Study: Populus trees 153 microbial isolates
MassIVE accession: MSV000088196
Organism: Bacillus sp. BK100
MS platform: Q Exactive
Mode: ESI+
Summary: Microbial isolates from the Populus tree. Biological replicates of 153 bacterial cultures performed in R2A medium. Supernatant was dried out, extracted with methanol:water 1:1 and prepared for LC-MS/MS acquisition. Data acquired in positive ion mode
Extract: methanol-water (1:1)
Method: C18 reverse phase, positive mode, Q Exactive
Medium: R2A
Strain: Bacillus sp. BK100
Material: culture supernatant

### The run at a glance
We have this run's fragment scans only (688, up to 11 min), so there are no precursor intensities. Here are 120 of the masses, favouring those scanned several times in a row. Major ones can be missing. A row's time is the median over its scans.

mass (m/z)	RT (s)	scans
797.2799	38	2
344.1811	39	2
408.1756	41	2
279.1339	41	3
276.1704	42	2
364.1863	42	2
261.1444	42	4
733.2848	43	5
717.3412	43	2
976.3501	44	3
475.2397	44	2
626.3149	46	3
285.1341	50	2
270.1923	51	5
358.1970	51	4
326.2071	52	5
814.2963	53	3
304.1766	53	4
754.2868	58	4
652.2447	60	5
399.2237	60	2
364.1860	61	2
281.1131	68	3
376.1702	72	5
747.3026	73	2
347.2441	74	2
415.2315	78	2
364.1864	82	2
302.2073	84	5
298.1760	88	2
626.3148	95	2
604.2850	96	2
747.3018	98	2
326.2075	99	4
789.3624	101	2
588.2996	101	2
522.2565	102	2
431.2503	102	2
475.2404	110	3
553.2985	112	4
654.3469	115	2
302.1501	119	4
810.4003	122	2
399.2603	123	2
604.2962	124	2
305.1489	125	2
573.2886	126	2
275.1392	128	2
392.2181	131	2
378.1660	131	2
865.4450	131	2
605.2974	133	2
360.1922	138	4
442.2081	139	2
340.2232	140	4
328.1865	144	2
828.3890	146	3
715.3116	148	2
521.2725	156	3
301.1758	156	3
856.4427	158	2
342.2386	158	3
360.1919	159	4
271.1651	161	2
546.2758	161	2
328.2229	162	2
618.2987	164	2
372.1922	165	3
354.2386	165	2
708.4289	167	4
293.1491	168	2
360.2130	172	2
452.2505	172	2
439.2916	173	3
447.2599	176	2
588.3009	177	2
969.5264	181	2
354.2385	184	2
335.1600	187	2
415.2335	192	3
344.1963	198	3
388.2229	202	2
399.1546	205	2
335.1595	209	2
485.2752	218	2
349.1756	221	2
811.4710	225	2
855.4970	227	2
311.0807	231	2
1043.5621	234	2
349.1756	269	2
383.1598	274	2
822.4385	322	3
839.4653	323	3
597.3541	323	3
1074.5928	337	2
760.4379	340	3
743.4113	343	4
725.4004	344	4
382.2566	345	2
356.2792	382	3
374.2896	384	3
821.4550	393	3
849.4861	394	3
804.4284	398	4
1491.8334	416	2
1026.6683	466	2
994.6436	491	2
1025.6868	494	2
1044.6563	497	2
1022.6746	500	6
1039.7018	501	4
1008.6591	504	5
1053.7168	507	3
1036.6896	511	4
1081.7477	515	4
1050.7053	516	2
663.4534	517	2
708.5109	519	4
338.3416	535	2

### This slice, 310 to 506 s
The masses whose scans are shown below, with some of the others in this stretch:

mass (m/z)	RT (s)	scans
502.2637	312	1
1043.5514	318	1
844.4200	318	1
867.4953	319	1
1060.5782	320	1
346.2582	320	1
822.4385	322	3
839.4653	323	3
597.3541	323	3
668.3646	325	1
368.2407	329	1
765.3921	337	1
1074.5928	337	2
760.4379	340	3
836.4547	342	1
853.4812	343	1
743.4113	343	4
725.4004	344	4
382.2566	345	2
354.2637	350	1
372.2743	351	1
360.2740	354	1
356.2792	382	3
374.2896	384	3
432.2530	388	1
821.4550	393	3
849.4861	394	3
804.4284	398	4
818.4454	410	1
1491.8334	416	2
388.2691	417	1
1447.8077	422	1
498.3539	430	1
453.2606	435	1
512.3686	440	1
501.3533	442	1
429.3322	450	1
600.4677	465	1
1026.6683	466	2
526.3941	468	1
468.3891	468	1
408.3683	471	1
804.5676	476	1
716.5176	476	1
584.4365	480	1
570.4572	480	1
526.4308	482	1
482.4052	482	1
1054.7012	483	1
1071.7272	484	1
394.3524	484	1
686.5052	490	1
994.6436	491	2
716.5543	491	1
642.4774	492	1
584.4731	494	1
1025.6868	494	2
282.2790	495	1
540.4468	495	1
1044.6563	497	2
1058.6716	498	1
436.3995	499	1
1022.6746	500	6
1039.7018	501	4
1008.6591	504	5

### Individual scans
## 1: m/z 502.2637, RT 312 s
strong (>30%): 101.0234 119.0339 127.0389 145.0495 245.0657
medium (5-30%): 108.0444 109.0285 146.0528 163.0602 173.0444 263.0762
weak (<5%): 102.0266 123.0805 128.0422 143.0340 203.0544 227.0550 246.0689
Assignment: Ion C24H40NO10+, likely [M+NH4]+ of C24H36O10; structure open.
Annotated peaks: 101.0234 = C4H5O3+; 109.0285 = C6H5O2+; 119.0339 = C4H7O4+; 127.0389 = C6H7O3+; 145.0495 = C6H9O4+; 163.0602 = C6H11O5+; 173.0444 = C7H9O5+; 227.0550 = C10H11O6+; 245.0657 = C10H13O7+; 263.0762 = C10H15O8+

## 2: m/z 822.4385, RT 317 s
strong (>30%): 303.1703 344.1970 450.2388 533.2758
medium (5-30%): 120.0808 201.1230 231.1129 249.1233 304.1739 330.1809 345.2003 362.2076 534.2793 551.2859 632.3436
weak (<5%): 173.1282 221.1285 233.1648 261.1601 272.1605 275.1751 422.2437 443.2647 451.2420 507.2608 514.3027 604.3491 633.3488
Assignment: [M+H]+ of C42H59N7O10; a weak lead is Nobilamide A, CC=C(NC(=O)C(C)NC(=O)C(NC(=O)C(NC(=O)C(Cc1ccccc1)NC(=O)C(CC(C)C)NC(=O)C(Cc1ccccc1)NC(C)=O)C(C)O)C(C)C)C(=O)O or something close to it. Class: Carboxylic acids and derivatives.
Annotated peaks: 120.0808 = C8H10N+; 201.1230 = C9H17N2O3+; 231.1129 = C13H15N2O2+; 233.1648 = C14H21N2O+; 249.1233 = C13H17N2O3+; 272.1605 = C12H22N3O4+; 303.1703 = C17H23N2O3+; 330.1809 = C18H24N3O3+; 344.1970 = C19H26N3O3+; 362.2076 = C19H28N3O4+
Candidates for C42H59N7O10 [M+H]+, with the chance of each: Nobilamide A, CC=C(NC(=O)C(C)NC(=O)C(NC(=O)C(NC(=O)C(Cc1ccccc1)NC(=O)C(CC(C)C)NC(=O)C(Cc1ccccc1)NC(C)=O)C(C)O)C(C)C)C(=O)O, p=36%; other, p=64%

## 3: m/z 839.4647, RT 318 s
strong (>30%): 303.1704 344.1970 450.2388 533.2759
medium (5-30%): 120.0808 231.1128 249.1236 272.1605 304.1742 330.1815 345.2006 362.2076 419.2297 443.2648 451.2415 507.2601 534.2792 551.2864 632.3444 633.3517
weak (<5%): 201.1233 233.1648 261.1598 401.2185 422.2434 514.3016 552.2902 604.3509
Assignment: Appears at about the same time as scan 2, and together they fit one molecule, C42H59N7O10, as [M+H]+ there and [M+NH4]+ here. That would make the ion C42H63N8O10+.
Annotated peaks: 120.0808 = C8H10N+; 201.1233 = C9H17N2O3+; 231.1128 = C13H15N2O2+; 249.1236 = C13H17N2O3+; 261.1598 = C15H21N2O2+; 272.1605 = C12H22N3O4+; 303.1704 = C17H23N2O3+; 330.1815 = C18H24N3O3+; 344.1970 = C19H26N3O3+; 362.2076 = C19H28N3O4+; 422.2434 = C25H32N3O3+
Candidates for C42H59N7O10 [M+NH4]+, with the chance of each: Nobilamide A, CC=C(NC(=O)C(C)NC(=O)C(NC(=O)C(NC(=O)C(Cc1ccccc1)NC(=O)C(CC(C)C)NC(=O)C(Cc1ccccc1)NC(C)=O)C(C)O)C(C)C)C(=O)O, p=20%; other, p=80%

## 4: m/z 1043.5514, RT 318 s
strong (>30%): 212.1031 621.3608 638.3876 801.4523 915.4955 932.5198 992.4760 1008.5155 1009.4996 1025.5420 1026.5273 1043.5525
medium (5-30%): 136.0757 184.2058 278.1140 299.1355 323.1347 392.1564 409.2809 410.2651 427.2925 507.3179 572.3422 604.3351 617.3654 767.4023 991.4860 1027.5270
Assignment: [M+H]+ of C48H74N12O14; a weak lead is epichlicin, CCCCCCCCCCCC1CC(=O)NC(CC(N)=O)C(=O)NC(Cc2ccc(O)cc2)C(=O)NC(CC(N)=O)C(=O)NC(CCC(N)=O)C(=O)NC(CO)C(=O)NC(CC(N)=O)C(=O)N2CCCC2C(=O)N1 or something close to it.
Annotated peaks: 136.0757 = C8H10NO+; 184.2058 = C12H26N+; 212.1031 = C9H14N3O3+; 1008.5155 = C48H70N11O13+ (H2O + NH3 lost); 1025.5420 = C48H73N12O13+ (H2O lost); 1026.5273 = C48H72N11O14+ (NH3 lost); 1043.5525 = precursor

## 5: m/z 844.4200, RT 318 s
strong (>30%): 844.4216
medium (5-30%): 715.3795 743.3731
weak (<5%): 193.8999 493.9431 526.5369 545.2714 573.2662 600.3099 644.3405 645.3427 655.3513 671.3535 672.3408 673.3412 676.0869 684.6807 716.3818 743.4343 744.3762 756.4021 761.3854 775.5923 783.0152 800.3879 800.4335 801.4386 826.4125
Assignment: Elutes with scan 2, and together they fit one molecule, C42H59N7O10, as [M+H]+ there and [M+Na]+ here. So this ion is probably C42H59N7NaO10+.
Annotated peaks: 715.3795 = C37H52N6NaO7+; 743.3731 = C38H52N6NaO8+; 800.3879 = C41H55N5NaO10+ (CH4N2 lost); 800.4335 = C41H59N7NaO8+ (CO2 lost); 826.4125 = C42H57N7NaO9+ (H2O lost); 844.4216 = precursor
Candidates for C42H59N7O10 [M+Na]+, with the chance of each: Nobilamide A, CC=C(NC(=O)C(C)NC(=O)C(NC(=O)C(NC(=O)C(Cc1ccccc1)NC(=O)C(CC(C)C)NC(=O)C(Cc1ccccc1)NC(C)=O)C(C)O)C(C)C)C(=O)O, p=43%; other, p=57%

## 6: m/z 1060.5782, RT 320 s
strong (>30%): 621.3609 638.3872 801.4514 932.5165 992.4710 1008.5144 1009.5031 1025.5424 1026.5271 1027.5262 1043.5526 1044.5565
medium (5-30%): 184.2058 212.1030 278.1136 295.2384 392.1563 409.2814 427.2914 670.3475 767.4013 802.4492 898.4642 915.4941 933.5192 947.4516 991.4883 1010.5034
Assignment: Elutes with scan 4, and together they fit one molecule, C48H74N12O14, as [M+H]+ there and [M+NH4]+ here. So this ion is probably C48H78N13O14+.
Annotated peaks: 184.2058 = C12H26N+; 212.1030 = C9H14N3O3+; 278.1136 = C13H16N3O4+; 295.2384 = C17H31N2O2+; 767.4013 = C28H55N12O13+; 932.5165 = C38H70N13O14+; 1025.5424 = C48H73N12O13+ (H2O + NH3 lost); 1043.5526 = C48H75N12O14+ (NH3 lost)

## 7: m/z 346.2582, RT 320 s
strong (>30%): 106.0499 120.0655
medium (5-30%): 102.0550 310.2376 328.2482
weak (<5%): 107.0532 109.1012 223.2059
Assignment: Formula only (level 4): C18H35NO5, [M+H]+.
Annotated peaks: 102.0550 = C4H8NO2+; 106.0499 = C3H8NO3+; 120.0655 = C4H10NO3+; 310.2376 = C18H32NO3+ (2 H2O lost); 328.2482 = C18H34NO4+ (H2O lost)

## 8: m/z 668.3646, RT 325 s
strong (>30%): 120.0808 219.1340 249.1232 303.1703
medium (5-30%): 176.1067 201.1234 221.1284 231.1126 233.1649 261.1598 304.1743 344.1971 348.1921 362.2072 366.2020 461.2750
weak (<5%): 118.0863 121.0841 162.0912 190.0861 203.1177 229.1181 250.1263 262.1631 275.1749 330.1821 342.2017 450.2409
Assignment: Ion C35H50N5O8+, likely [M+H]+ of C35H49N5O8; structure open. Class: Carboxylic acids and derivatives.
Annotated peaks: 120.0808 = C8H10N+; 162.0912 = C10H12NO+; 176.1067 = C11H14NO+; 201.1234 = C9H17N2O3+; 219.1340 = C9H19N2O4+; 221.1284 = C12H17N2O2+; 231.1126 = C13H15N2O2+; 233.1649 = C14H21N2O+; 249.1232 = C13H17N2O3+; 261.1598 = C15H21N2O2+; 303.1703 = C17H23N2O3+; 344.1971 = C19H26N3O3+; 348.1921 = C18H26N3O4+; 362.2072 = C19H28N3O4+; 366.2020 = C18H28N3O5+; 461.2750 = C24H37N4O5+
Candidates for C35H49N5O8 [M+H]+, with the chance of each: CC(=O)NC(Cc1ccccc1)C(=O)NC(CC(C)C)C(=O)NC(Cc1ccccc1)C(=O)NC(C(=O)NC(C(=O)O)C(C)C)C(C)O (in silico), p=16%; other, p=84%

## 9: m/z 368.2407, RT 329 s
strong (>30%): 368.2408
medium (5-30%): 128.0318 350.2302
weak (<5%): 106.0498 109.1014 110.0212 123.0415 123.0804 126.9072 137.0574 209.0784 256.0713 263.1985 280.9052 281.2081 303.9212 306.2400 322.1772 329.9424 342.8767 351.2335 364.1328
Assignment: Ion C18H35NNaO5+, likely [M+Na]+ of C18H35NO5; structure open.
Annotated peaks: 106.0498 = C3H8NO3+; 110.0212 = C3H5NNaO2+; 123.0415 = C5H8NaO2+; 123.0804 = C8H11O+; 128.0318 = C3H7NNaO3+; 209.0784 = C9H14NaO4+; 263.1985 = C15H28NaO2+; 306.2400 = C17H33NNaO2+ (CH2O3 lost); 350.2302 = C18H33NNaO4+ (H2O lost); 368.2408 = precursor

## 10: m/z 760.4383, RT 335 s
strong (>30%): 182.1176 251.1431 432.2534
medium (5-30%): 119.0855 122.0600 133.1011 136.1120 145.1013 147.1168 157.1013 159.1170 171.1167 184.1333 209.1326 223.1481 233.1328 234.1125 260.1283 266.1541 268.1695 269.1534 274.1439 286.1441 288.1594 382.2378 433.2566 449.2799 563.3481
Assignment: [M+NH4]+ of C40H58N2O11; a weak lead is CC(C=CC=CC=CCNC(=O)C(CC(C)C)OC1OC(CO)C(O)C(O)C1O)=CC=CC=C(C)C(O)CC(=O)NC(C)=CC=CC=CC(C)C(=O)O or something close to it.
Annotated peaks: 119.0855 = C9H11+; 122.0600 = C7H8NO+; 133.1011 = C10H13+; 136.1120 = C9H14N+; 145.1013 = C11H13+; 147.1168 = C11H15+; 157.1013 = C12H13+; 159.1170 = C12H15+; 171.1167 = C13H15+; 182.1176 = C10H16NO2+; 184.1333 = C10H18NO2+; 209.1326 = C16H17+; 223.1481 = C17H19+; 233.1328 = C18H17+; 234.1125 = C13H16NO3+; 251.1431 = C18H19O+; 260.1283 = C15H18NO3+; 266.1541 = C18H20NO+; 268.1695 = C18H22NO+; 269.1534 = C18H21O2+; 274.1439 = C16H20NO3+; 286.1441 = C17H20NO3+; 288.1594 = C17H22NO3+; 382.2378 = C24H32NO3+; 432.2534 = C28H34NO3+; 449.2799 = C28H37N2O3+; 563.3481 = C34H47N2O5+
Candidates for C40H58N2O11 [M+NH4]+, with the chance of each: CC(C=CC=CC=CCNC(=O)C(CC(C)C)OC1OC(CO)C(O)C(O)C1O)=CC=CC=C(C)C(O)CC(=O)NC(C)=CC=CC=CC(C)C(=O)O, p=10%; other, p=90%

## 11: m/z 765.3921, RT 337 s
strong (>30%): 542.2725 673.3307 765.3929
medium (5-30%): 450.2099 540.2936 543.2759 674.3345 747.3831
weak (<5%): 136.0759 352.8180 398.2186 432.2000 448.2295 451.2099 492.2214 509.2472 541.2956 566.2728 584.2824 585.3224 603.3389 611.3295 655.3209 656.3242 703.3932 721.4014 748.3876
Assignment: Appears at about the same time as scan 10, and the two masses fit one molecule, C40H58N2O11, as [M+NH4]+ there and [M+Na]+ here. The ion is then C40H58N2NaO11+.
Annotated peaks: 398.2186 = C20H32NO7+; 448.2295 = C22H35NNaO7+; 450.2099 = C21H33NNaO8+; 540.2936 = C29H43NNaO7+; 542.2725 = C28H41NNaO8+; 584.2824 = C30H43NNaO9+; 673.3307 = C33H50N2NaO11+ (C7H8 lost); 747.3831 = C40H56N2NaO10+ (H2O lost); 765.3929 = precursor

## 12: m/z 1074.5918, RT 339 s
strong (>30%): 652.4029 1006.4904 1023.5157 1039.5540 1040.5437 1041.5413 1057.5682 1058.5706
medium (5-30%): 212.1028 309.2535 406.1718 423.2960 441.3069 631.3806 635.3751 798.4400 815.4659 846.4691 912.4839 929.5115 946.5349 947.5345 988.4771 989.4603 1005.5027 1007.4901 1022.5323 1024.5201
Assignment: The ion is C49H80N13O14+.
Annotated peaks: 212.1028 = C9H14N3O3+; 309.2535 = C18H33N2O2+; 846.4691 = C35H64N11O13+; 1039.5540 = C49H75N12O13+ (H2O + NH3 lost); 1057.5682 = C49H77N12O14+ (NH3 lost)

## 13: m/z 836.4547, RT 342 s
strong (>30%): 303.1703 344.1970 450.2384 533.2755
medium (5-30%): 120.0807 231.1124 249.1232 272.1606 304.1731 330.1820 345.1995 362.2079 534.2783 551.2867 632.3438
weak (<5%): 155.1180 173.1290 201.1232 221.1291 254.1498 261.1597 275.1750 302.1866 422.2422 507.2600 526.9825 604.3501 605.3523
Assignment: Ion C43H62N7O10+, likely [M+H]+ of C43H61N7O10; structure open.
Annotated peaks: 120.0807 = C8H10N+; 231.1124 = C13H15N2O2+; 249.1232 = C13H17N2O3+; 261.1597 = C15H21N2O2+; 272.1606 = C12H22N3O4+; 302.1866 = C17H24N3O2+; 303.1703 = C17H23N2O3+; 330.1820 = C18H24N3O3+; 344.1970 = C19H26N3O3+; 450.2384 = C26H32N3O4+

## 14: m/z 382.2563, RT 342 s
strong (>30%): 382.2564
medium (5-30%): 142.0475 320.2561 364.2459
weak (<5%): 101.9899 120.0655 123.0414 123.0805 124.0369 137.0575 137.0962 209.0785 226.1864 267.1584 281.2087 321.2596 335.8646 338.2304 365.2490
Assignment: Ion C19H37NNaO5+, likely [M+Na]+ of C19H37NO5; structure open. Class: Carboxylic acids and derivatives.
Annotated peaks: 120.0655 = C4H10NO3+; 123.0414 = C5H8NaO2+; 123.0805 = C8H11O+; 124.0369 = C4H7NNaO2+; 137.0962 = C9H13O+; 142.0475 = C4H9NNaO3+; 209.0785 = C9H14NaO4+; 281.2087 = C15H30NaO3+; 320.2561 = C18H35NNaO2+ (CH2O3 lost); 338.2304 = C17H33NNaO4+ (C2H4O lost); 364.2459 = C19H35NNaO4+ (H2O lost); 382.2564 = precursor
Candidates for C19H37NO5 [M+Na]+, with the chance of each: CCCCCCCCCCCCC(O)CC(=O)NC(C(=O)O)C(C)O (in silico), p=14%; other, p=86%

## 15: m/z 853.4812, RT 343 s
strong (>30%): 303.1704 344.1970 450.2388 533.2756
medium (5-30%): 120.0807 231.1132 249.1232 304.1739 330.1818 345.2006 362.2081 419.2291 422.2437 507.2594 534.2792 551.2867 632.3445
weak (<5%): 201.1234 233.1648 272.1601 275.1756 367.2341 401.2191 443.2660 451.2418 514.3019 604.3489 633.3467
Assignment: Comes out with scan 13, and together they fit one molecule, C43H61N7O10, as [M+H]+ there and [M+NH4]+ here. That would make the ion C43H65N8O10+.
Annotated peaks: 120.0807 = C8H10N+; 231.1132 = C13H15N2O2+; 249.1232 = C13H17N2O3+; 272.1601 = C12H22N3O4+; 303.1704 = C17H23N2O3+; 330.1818 = C18H24N3O3+; 344.1970 = C19H26N3O3+; 422.2437 = C25H32N3O3+

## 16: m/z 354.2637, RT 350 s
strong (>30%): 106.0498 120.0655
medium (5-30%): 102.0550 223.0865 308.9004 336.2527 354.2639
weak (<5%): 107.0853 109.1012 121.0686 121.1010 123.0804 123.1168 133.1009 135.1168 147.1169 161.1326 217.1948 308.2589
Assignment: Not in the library, but it fragments like FA 17:1 amide of threonine offset by -16.0313 = -CH4. Likely C20H35NO4, observed as [M+H]+. The link is tentative.
Annotated peaks: 102.0550 = C4H8NO2+; 107.0853 = C8H11+; 109.1012 = C8H13+; 120.0655 = C4H10NO3+; 121.1010 = C9H13+; 123.1168 = C9H15+; 133.1009 = C10H13+; 135.1168 = C10H15+; 147.1169 = C11H15+; 161.1326 = C12H17+; 217.1948 = C16H25+; 336.2527 = C20H34NO3+ (H2O lost); 354.2639 = precursor

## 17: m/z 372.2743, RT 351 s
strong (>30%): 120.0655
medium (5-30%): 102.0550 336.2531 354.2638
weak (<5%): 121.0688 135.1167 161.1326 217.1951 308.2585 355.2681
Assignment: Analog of Thr-C15:0 (CCCCCCCCCCCCCCC(=O)NC(C(=O)O)C(C)O); mass difference +27.9949, +CO. So [M+H]+ of C20H37NO5. The formula is firmer than the structure.
Annotated peaks: 102.0550 = C4H8NO2+; 120.0655 = C4H10NO3+; 308.2585 = C19H34NO2+ (CH2O2 + H2O lost); 336.2531 = C20H34NO3+ (2 H2O lost); 354.2638 = C20H36NO4+ (H2O lost)

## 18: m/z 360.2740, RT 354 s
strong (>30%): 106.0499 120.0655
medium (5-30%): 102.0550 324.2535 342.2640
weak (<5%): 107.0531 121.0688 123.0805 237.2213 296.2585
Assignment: Ion C19H38NO5+, likely [M+H]+ of C19H37NO5; structure open.
Annotated peaks: 102.0550 = C4H8NO2+; 106.0499 = C3H8NO3+; 120.0655 = C4H10NO3+; 324.2535 = C19H34NO3+ (2 H2O lost); 342.2640 = C19H36NO4+ (H2O lost)

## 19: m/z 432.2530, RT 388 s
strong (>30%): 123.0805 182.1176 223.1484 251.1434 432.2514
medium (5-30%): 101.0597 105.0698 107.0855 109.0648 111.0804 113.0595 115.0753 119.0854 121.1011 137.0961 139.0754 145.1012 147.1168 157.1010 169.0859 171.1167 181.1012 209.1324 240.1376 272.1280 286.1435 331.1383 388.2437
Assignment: Best ion formula, uncertain: C28H34NO3+.
Annotated peaks: 101.0597 = C5H9O2+; 105.0698 = C8H9+; 107.0855 = C8H11+; 109.0648 = C7H9O+; 111.0804 = C7H11O+; 113.0595 = C6H9O2+; 115.0753 = C6H11O2+; 119.0854 = C9H11+; 121.1011 = C9H13+; 123.0805 = C8H11O+; 137.0961 = C9H13O+; 139.0754 = C8H11O2+; 145.1012 = C11H13+; 147.1168 = C11H15+; 157.1010 = C12H13+; 169.0859 = C9H13O3+; 171.1167 = C13H15+; 181.1012 = C14H13+; 182.1176 = C10H16NO2+; 209.1324 = C16H17+; 223.1484 = C17H19+; 240.1376 = C16H18NO+; 251.1434 = C18H19O+; 272.1280 = C16H18NO3+; 286.1435 = C17H20NO3+; 432.2514 = precursor

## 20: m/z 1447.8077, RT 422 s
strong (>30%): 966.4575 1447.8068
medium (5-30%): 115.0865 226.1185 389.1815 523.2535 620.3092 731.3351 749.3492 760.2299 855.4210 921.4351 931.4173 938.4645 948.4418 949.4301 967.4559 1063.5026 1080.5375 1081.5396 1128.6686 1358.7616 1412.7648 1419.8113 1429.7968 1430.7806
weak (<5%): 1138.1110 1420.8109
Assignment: Best ion formula, uncertain: C72H111N12O19+.
Annotated peaks: 115.0865 = C5H11N2O+; 226.1185 = C10H16N3O3+; 1358.7616 = C69H104N11O17+ (C3H7NO2 lost); 1419.8113 = C71H111N12O18+ (CO lost); 1429.7968 = C72H109N12O18+ (H2O lost); 1430.7806 = C72H108N11O19+ (NH3 lost); 1447.8068 = precursor
Candidates for C72H110N12O19 [M+H]+, with the chance of each: SNA-60-367-14, CCCCCCCCCCCCCCCC(=O)NC(CCC(=O)O)C(=O)NC(CCCN)C(=O)NC1Cc2ccc(cc2)OC(=O)C(C(C)CC)NC(=O)C(Cc2ccc(O)cc2)NC(=O)C(CCC(N)=O)NC(=O)C2CCCN2C(=O)C(C)NC(=O)C(CCC(=O)O)NC(=O)C(C(C)O)NC1=O, p=20%; other, p=80%

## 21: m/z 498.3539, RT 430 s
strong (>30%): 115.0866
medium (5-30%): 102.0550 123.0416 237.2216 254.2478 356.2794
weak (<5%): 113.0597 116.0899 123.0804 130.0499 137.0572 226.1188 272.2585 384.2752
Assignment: Ion C26H48N3O6+, likely [M+H]+ of C26H47N3O6; structure open.
Annotated peaks: 102.0550 = C4H8NO2+; 115.0866 = C5H11N2O+; 237.2216 = C16H29O+; 254.2478 = C16H32NO+; 356.2794 = C20H38NO4+
Candidates for C26H47N3O6 [M+H]+, with the chance of each: CCCCCCCCCCCCCC(O)CC(=O)NC(CCC(=O)O)C(=O)N1CCCC1C(N)=O (in silico), p=20%; other, p=80%

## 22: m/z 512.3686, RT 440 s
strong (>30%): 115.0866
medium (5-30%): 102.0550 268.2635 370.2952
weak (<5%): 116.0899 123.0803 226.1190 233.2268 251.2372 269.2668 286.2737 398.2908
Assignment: Ion C27H50N3O6+, likely [M+H]+ of C27H49N3O6; structure open.
Annotated peaks: 102.0550 = C4H8NO2+; 115.0866 = C5H11N2O+; 226.1190 = C10H16N3O3+; 268.2635 = C17H34NO+; 370.2952 = C21H40NO4+
Candidates for C27H49N3O6 [M+H]+, with the chance of each: CCCCCCCCCCCCCCC(O)CC(=O)NC(CCC(=O)O)C(=O)N1CCCC1C(N)=O (in silico), p=6%; CCCCCCCCCCCCCCC(O)CC(=O)NC(CCC(=O)O)C(=O)NC1CCCNC1=O (in silico), p=4%; other, p=90%

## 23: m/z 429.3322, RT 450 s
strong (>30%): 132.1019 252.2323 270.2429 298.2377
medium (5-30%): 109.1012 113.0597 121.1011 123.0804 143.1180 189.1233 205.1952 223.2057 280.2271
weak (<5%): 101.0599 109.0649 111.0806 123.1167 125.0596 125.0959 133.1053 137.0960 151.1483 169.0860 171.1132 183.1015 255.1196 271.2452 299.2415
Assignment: Ion C23H45N2O5+, likely [M+H]+ of C23H44N2O5; structure open.
Annotated peaks: 109.1012 = C8H13+; 111.0806 = C7H11O+; 113.0597 = C6H9O2+; 121.1011 = C9H13+; 123.0804 = C8H11O+; 123.1167 = C9H15+; 125.0959 = C8H13O+; 132.1019 = C6H14NO2+; 137.0960 = C9H13O+; 143.1180 = C7H15N2O+; 189.1233 = C8H17N2O3+; 205.1952 = C15H25+; 223.2057 = C15H27O+; 252.2323 = C16H30NO+; 270.2429 = C16H32NO2+; 280.2271 = C17H30NO2+; 298.2377 = C17H32NO3+

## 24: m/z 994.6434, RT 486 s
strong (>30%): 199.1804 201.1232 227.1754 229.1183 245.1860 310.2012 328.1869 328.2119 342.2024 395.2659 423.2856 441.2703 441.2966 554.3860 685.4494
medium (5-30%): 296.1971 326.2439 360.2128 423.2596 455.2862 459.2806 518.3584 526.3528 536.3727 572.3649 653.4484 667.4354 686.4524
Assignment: Ion C50H88N7O13+, likely [M+H]+ of C50H87N7O13; structure open.
Annotated peaks: 199.1804 = C11H23N2O+; 201.1232 = C9H17N2O3+; 227.1754 = C12H23N2O2+; 229.1183 = C10H17N2O4+; 245.1860 = C12H25N2O3+; 296.1971 = C15H26N3O3+; 310.2012 = C17H28NO4+; 326.2439 = C17H32N3O3+; 328.1869 = C15H26N3O5+; 328.2119 = C17H30NO5+; 342.2024 = C16H28N3O5+; 360.2128 = C16H30N3O6+; 518.3584 = C29H48N3O5+
Candidates for C50H87N7O13 [M+H]+, with the chance of each: CCCCCCCCCC1CC(=O)NC(CCC(=O)O)C(=O)NC(CC(C)C)C(=O)NC(CC(C)C)C(=O)NC(C(C)C)C(=O)NC(CC(=O)O)C(=O)NC(CC(C)C)C(=O)NC(CC(C)C)C(=O)O1, p=10%; Lipopeptide NO, CC(C)CCCCCCC1CC(=O)NC(CCC(=O)O)C(=O)NC(CC(C)C)C(=O)NC(CC(C)C)C(=O)NC(C(C)C)C(=O)NC(CC(=O)O)C(=O)NC(CC(C)C)C(=O)NC(CC(C)C)C(=O)O1, p=8%; other, p=82%

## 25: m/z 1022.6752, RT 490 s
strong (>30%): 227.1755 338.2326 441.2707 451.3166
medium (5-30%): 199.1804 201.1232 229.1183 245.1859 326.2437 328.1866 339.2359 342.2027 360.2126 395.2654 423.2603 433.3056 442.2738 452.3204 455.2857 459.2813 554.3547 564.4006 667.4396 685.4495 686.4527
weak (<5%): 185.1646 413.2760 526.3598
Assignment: [M+H]+ of C52H91N7O13: Surfactin B, CC(C)CCCCCCCCC1CC(=O)NC(CCC(=O)O)C(=O)NC(CC(C)C)C(=O)NC(CC(C)C)C(=O)NC(C(C)C)C(=O)NC(CC(=O)O)C(=O)NC(CC(C)C)C(=O)NC(CC(C)C)C(=O)O1, or an isomer much like it.
Annotated peaks: 185.1646 = C10H21N2O+; 199.1804 = C11H23N2O+; 201.1232 = C9H17N2O3+; 227.1755 = C12H23N2O2+; 229.1183 = C10H17N2O4+; 245.1859 = C12H25N2O3+; 326.2437 = C17H32N3O3+; 328.1866 = C15H26N3O5+; 338.2326 = C19H32NO4+; 360.2126 = C16H30N3O6+; 433.3056 = C25H41N2O4+
Candidates for C52H91N7O13 [M+H]+, with the chance of each: Surfactin, CCCCCCCCCCCC1CC(=O)NC(CCC(=O)O)C(=O)NC(CC(C)C)C(=O)NC(CC(C)C)C(=O)NC(C(C)C)C(=O)NC(CC(=O)O)C(=O)NC(CC(C)C)C(=O)NC(CC(C)C)C(=O)O1, p=7%; Surfactin B, CC(C)CCCCCCCCC1CC(=O)NC(CCC(=O)O)C(=O)NC(CC(C)C)C(=O)NC(CC(C)C)C(=O)NC(C(C)C)C(=O)NC(CC(=O)O)C(=O)NC(CC(C)C)C(=O)NC(CC(C)C)C(=O)O1, p=7%; CCC(C)C1NC(=O)C(CC(C)C)NC(=O)C(CC(=O)O)NC(=O)C(C(C)C)NC(=O)C(CC(C)C)NC(=O)C(CC(C)C)NC(=O)C(CCC(=O)O)NC(=O)CC(CCCCCCCCC(C)C)OC1=O, p=4%; other, p=82%

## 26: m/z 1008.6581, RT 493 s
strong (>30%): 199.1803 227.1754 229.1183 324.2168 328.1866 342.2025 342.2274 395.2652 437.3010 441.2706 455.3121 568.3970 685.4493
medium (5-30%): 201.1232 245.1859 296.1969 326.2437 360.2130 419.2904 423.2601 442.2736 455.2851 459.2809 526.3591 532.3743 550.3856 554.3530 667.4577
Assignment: Likely Surfactin A, CC(C)CCCCCCCC1CC(=O)NC(CCC(=O)O)C(=O)NC(CC(C)C)C(=O)NC(CC(C)C)C(=O)NC(C(C)C)C(=O)NC(CC(=O)O)C(=O)NC(CC(C)C)C(=O)NC(CC(C)C)C(=O)O1 or a close isomer (C51H89N7O13, [M+H]+). Class: Peptidomimetics.
Annotated peaks: 199.1803 = C11H23N2O+; 201.1232 = C9H17N2O3+; 227.1754 = C12H23N2O2+; 229.1183 = C10H17N2O4+; 245.1859 = C12H25N2O3+; 296.1969 = C15H26N3O3+; 324.2168 = C18H30NO4+; 326.2437 = C17H32N3O3+; 328.1866 = C15H26N3O5+; 342.2025 = C16H28N3O5+; 342.2274 = C18H32NO5+; 360.2130 = C16H30N3O6+; 419.2904 = C24H39N2O4+; 667.4577 = C41H63O7+
Candidates for C51H89N7O13 [M+H]+, with the chance of each: Surfactin A, CC(C)CCCCCCCC1CC(=O)NC(CCC(=O)O)C(=O)NC(CC(C)C)C(=O)NC(CC(C)C)C(=O)NC(C(C)C)C(=O)NC(CC(=O)O)C(=O)NC(CC(C)C)C(=O)NC(CC(C)C)C(=O)O1, p=13%; CCC(C)CCCCCCC1CC(=O)NC(CCC(=O)O)C(=O)NC(CC(C)C)C(=O)NC(CC(C)C)C(=O)NC(C(C)C)C(=O)NC(CC(=O)O)C(=O)NC(CC(C)C)C(=O)NC(CC(C)C)C(=O)O1, p=7%; CCC(C)C1NC(=O)C(CC(C)C)NC(=O)C(CC(=O)O)NC(=O)C(C(C)C)NC(=O)C(CC(C)C)NC(=O)C(CC(C)C)NC(=O)C(CCC(=O)O)NC(=O)CC(CCCCCCCC(C)C)OC1=O, p=5%; other, p=75%

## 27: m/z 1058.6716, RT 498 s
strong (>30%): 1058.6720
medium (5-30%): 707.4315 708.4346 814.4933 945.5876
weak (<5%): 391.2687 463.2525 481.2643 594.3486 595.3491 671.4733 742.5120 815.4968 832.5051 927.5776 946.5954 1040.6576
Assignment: [M+Na]+ of C53H93N7O13; a weak lead is CCCCCCCCCCCCCC1CC(=O)NC(CCC(=O)O)C(=O)NC(C(C)C)C(=O)NC(CC(C)C)C(=O)NC(C(C)C)C(=O)NC(CC(=O)O)C(=O)NC(CC(C)C)C(=O)NC(CC(C)C)C(=O)O1 or something close to it. Class: Peptidomimetics.
Annotated peaks: 945.5876 = C47H82N6NaO12+; 946.5954 = C49H85N3NaO13+; 1058.6720 = precursor

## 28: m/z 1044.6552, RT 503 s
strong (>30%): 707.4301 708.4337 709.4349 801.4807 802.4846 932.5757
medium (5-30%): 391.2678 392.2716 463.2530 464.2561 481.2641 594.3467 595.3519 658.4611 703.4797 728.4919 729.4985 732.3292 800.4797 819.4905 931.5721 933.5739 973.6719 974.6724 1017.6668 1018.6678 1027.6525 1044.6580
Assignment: This mass peaks at the same time as that of scan 25, and together they fit one molecule, C52H91N7O13, as [M+H]+ there and [M+Na]+ here. So this ion is probably C52H91N7NaO13+.
Annotated peaks: 732.3292 = C34H51N3NaO13+; 933.5739 = C45H80N7NaO12+•; 1027.6525 = C52H90N7NaO12+•; 1044.6580 = precursor

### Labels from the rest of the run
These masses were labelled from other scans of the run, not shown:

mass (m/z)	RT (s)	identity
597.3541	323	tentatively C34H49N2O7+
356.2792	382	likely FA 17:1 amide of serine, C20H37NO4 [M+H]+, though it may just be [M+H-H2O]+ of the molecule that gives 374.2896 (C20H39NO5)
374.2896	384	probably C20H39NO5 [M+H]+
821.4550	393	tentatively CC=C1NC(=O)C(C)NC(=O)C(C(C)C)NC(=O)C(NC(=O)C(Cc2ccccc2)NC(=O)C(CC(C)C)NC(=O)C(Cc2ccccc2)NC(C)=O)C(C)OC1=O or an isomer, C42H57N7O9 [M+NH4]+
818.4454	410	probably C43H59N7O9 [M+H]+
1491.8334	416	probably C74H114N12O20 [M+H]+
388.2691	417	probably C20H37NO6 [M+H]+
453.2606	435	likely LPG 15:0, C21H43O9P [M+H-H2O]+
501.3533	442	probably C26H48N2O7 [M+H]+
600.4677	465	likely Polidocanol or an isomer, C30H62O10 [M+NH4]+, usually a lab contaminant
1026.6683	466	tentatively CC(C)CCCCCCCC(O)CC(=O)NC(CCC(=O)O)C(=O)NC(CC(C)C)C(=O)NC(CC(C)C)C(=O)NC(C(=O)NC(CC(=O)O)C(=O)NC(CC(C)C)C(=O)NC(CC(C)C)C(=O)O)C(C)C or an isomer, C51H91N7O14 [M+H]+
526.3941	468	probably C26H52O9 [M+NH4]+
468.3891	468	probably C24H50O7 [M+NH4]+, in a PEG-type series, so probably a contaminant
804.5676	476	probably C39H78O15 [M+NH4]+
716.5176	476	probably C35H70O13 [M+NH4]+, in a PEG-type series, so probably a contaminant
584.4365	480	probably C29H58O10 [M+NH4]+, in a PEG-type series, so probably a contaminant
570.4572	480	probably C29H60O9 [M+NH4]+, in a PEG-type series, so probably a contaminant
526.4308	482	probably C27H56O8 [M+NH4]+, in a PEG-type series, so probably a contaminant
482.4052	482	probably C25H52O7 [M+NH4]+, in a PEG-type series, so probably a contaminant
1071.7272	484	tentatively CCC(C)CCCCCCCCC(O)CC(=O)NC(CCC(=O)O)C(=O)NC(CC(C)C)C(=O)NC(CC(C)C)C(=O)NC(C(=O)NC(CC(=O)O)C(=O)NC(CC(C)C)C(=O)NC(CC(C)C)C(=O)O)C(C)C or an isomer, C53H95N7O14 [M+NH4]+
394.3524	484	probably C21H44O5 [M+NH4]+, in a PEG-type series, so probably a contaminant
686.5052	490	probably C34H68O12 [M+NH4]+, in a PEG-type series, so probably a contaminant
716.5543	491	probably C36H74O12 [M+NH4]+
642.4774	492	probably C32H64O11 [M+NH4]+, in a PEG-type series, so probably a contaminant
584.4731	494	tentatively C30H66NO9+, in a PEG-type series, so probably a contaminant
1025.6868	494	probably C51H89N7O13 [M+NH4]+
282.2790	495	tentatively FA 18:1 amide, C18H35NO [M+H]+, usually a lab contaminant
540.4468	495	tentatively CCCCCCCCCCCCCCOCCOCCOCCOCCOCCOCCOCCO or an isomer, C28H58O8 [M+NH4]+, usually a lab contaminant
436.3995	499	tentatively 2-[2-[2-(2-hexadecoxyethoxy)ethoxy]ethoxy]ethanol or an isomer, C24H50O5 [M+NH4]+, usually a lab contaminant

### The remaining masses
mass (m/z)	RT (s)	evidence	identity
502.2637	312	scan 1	probably C24H36O10 [M+NH4]+
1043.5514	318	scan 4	tentatively epichlicin or an isomer, C48H74N12O14 [M+H]+
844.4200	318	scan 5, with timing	probably [M+Na]+ of the molecule that gives 822.4385 (tentatively Nobilamide A or an isomer)
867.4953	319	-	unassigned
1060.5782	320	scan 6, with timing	probably [M+NH4]+ of the molecule that gives 1043.5514 (tentatively epichlicin or an isomer)
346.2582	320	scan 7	probably C18H35NO5 [M+H]+
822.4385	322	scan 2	tentatively Nobilamide A or an isomer, C42H59N7O10 [M+H]+
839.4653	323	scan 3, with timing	probably [M+NH4]+ of the molecule that gives 822.4385 (tentatively Nobilamide A or an isomer)
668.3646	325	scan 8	probably C35H49N5O8 [M+H]+
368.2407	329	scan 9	probably C18H35NO5 [M+Na]+
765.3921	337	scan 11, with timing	probably [M+Na]+ of the molecule that gives 760.4379 (C40H58N2O11)
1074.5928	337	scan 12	C49H80N13O14+
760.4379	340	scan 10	tentatively CC(C=CC=CC=CCNC(=O)C(CC(C)C)OC1OC(CO)C(O)C(O)C1O)=CC=CC=C(C)C(O)CC(=O)NC(C)=CC=CC=CC(C)C(=O)O or an isomer, C40H58N2O11 [M+NH4]+
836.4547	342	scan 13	probably C43H61N7O10 [M+H]+
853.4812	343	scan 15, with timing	probably [M+NH4]+ of the molecule that gives 836.4547 (C43H61N7O10)
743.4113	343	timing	probably [M+H]+ of the molecule that gives 760.4379 (C40H58N2O11)
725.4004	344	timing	probably [M+H-H2O]+ of the molecule that gives 760.4379 (C40H58N2O11)
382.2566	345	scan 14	probably C19H37NO5 [M+Na]+
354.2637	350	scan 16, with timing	probably [M+H-H2O]+ of the molecule that gives 372.2743 (C20H37NO5)
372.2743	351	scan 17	probably C20H37NO5 [M+H]+
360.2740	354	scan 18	probably C19H37NO5 [M+H]+
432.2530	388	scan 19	tentatively C28H34NO3+
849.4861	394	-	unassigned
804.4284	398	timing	probably [M+H]+ of the molecule that gives 821.4550 (C42H57N7O9)
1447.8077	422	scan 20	tentatively C72H111N12O19+
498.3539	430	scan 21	probably C26H47N3O6 [M+H]+
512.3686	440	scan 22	probably C27H49N3O6 [M+H]+
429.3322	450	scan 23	probably C23H44N2O5 [M+H]+
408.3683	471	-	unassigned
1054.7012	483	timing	probably [M+H]+ of the molecule that gives 1071.7272 (C53H95N7O14)
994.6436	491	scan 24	probably C50H87N7O13 [M+H]+
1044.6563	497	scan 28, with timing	probably [M+Na]+ of the molecule that gives 1022.6746 (Surfactin B or an isomer)
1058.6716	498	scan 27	tentatively CCCCCCCCCCCCCC1CC(=O)NC(CCC(=O)O)C(=O)NC(C(C)C)C(=O)NC(CC(C)C)C(=O)NC(C(C)C)C(=O)NC(CC(=O)O)C(=O)NC(CC(C)C)C(=O)NC(CC(C)C)C(=O)O1 or an isomer, C53H93N7O13 [M+Na]+
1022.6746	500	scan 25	Surfactin B or an isomer, C52H91N7O13 [M+H]+
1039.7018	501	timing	probably [M+NH4]+ of the molecule that gives 1022.6746 (Surfactin B or an isomer)
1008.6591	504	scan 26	likely Surfactin A or an isomer, C51H89N7O13 [M+H]+

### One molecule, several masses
- At 318 s, 2 masses probably come from one molecule, tentatively epichlicin or an isomer (C48H74N12O14): 1043.5514 [M+H]+ and 1060.5782 [M+NH4]+.
- At 322 s, 3 masses probably come from one molecule, tentatively Nobilamide A or an isomer (C42H59N7O10): 822.4385 [M+H]+, 844.4200 [M+Na]+ and 839.4653 [M+NH4]+.
- At 340 s, 4 masses probably come from one molecule, tentatively CC(C=CC=CC=CCNC(=O)C(CC(C)C)OC1OC(CO)C(O)C(O)C1O)=CC=CC=C(C)C(O)CC(=O)NC(C)=CC=CC=CC(C)C(=O)O or an isomer (C40H58N2O11): 760.4379 [M+NH4]+, 743.4113 [M+H]+, 765.3921 [M+Na]+ and 725.4004 [M+H-H2O]+.
- At 342 s, 2 masses probably come from one molecule, C43H61N7O10: 836.4547 [M+H]+ and 853.4812 [M+NH4]+.
- At 351 s, 2 masses probably come from one molecule, C20H37NO5: 372.2743 [M+H]+ and 354.2637 [M+H-H2O]+.
- At 393 s, 2 masses probably come from one molecule, tentatively CC=C1NC(=O)C(C)NC(=O)C(C(C)C)NC(=O)C(NC(=O)C(Cc2ccccc2)NC(=O)C(CC(C)C)NC(=O)C(Cc2ccccc2)NC(C)=O)C(C)OC1=O or an isomer (C42H57N7O9): 821.4550 [M+NH4]+ and 804.4284 [M+H]+.
- At 484 s, 2 masses probably come from one molecule, tentatively CCC(C)CCCCCCCCC(O)CC(=O)NC(CCC(=O)O)C(=O)NC(CC(C)C)C(=O)NC(CC(C)C)C(=O)NC(C(=O)NC(CC(=O)O)C(=O)NC(CC(C)C)C(=O)NC(CC(C)C)C(=O)O)C(C)C or an isomer (C53H95N7O14): 1071.7272 [M+NH4]+ and 1054.7012 [M+H]+.
- At 500 s, 3 masses probably come from one molecule, Surfactin B or an isomer (C52H91N7O13): 1022.6746 [M+H]+, 1044.6563 [M+Na]+ and 1039.7018 [M+NH4]+.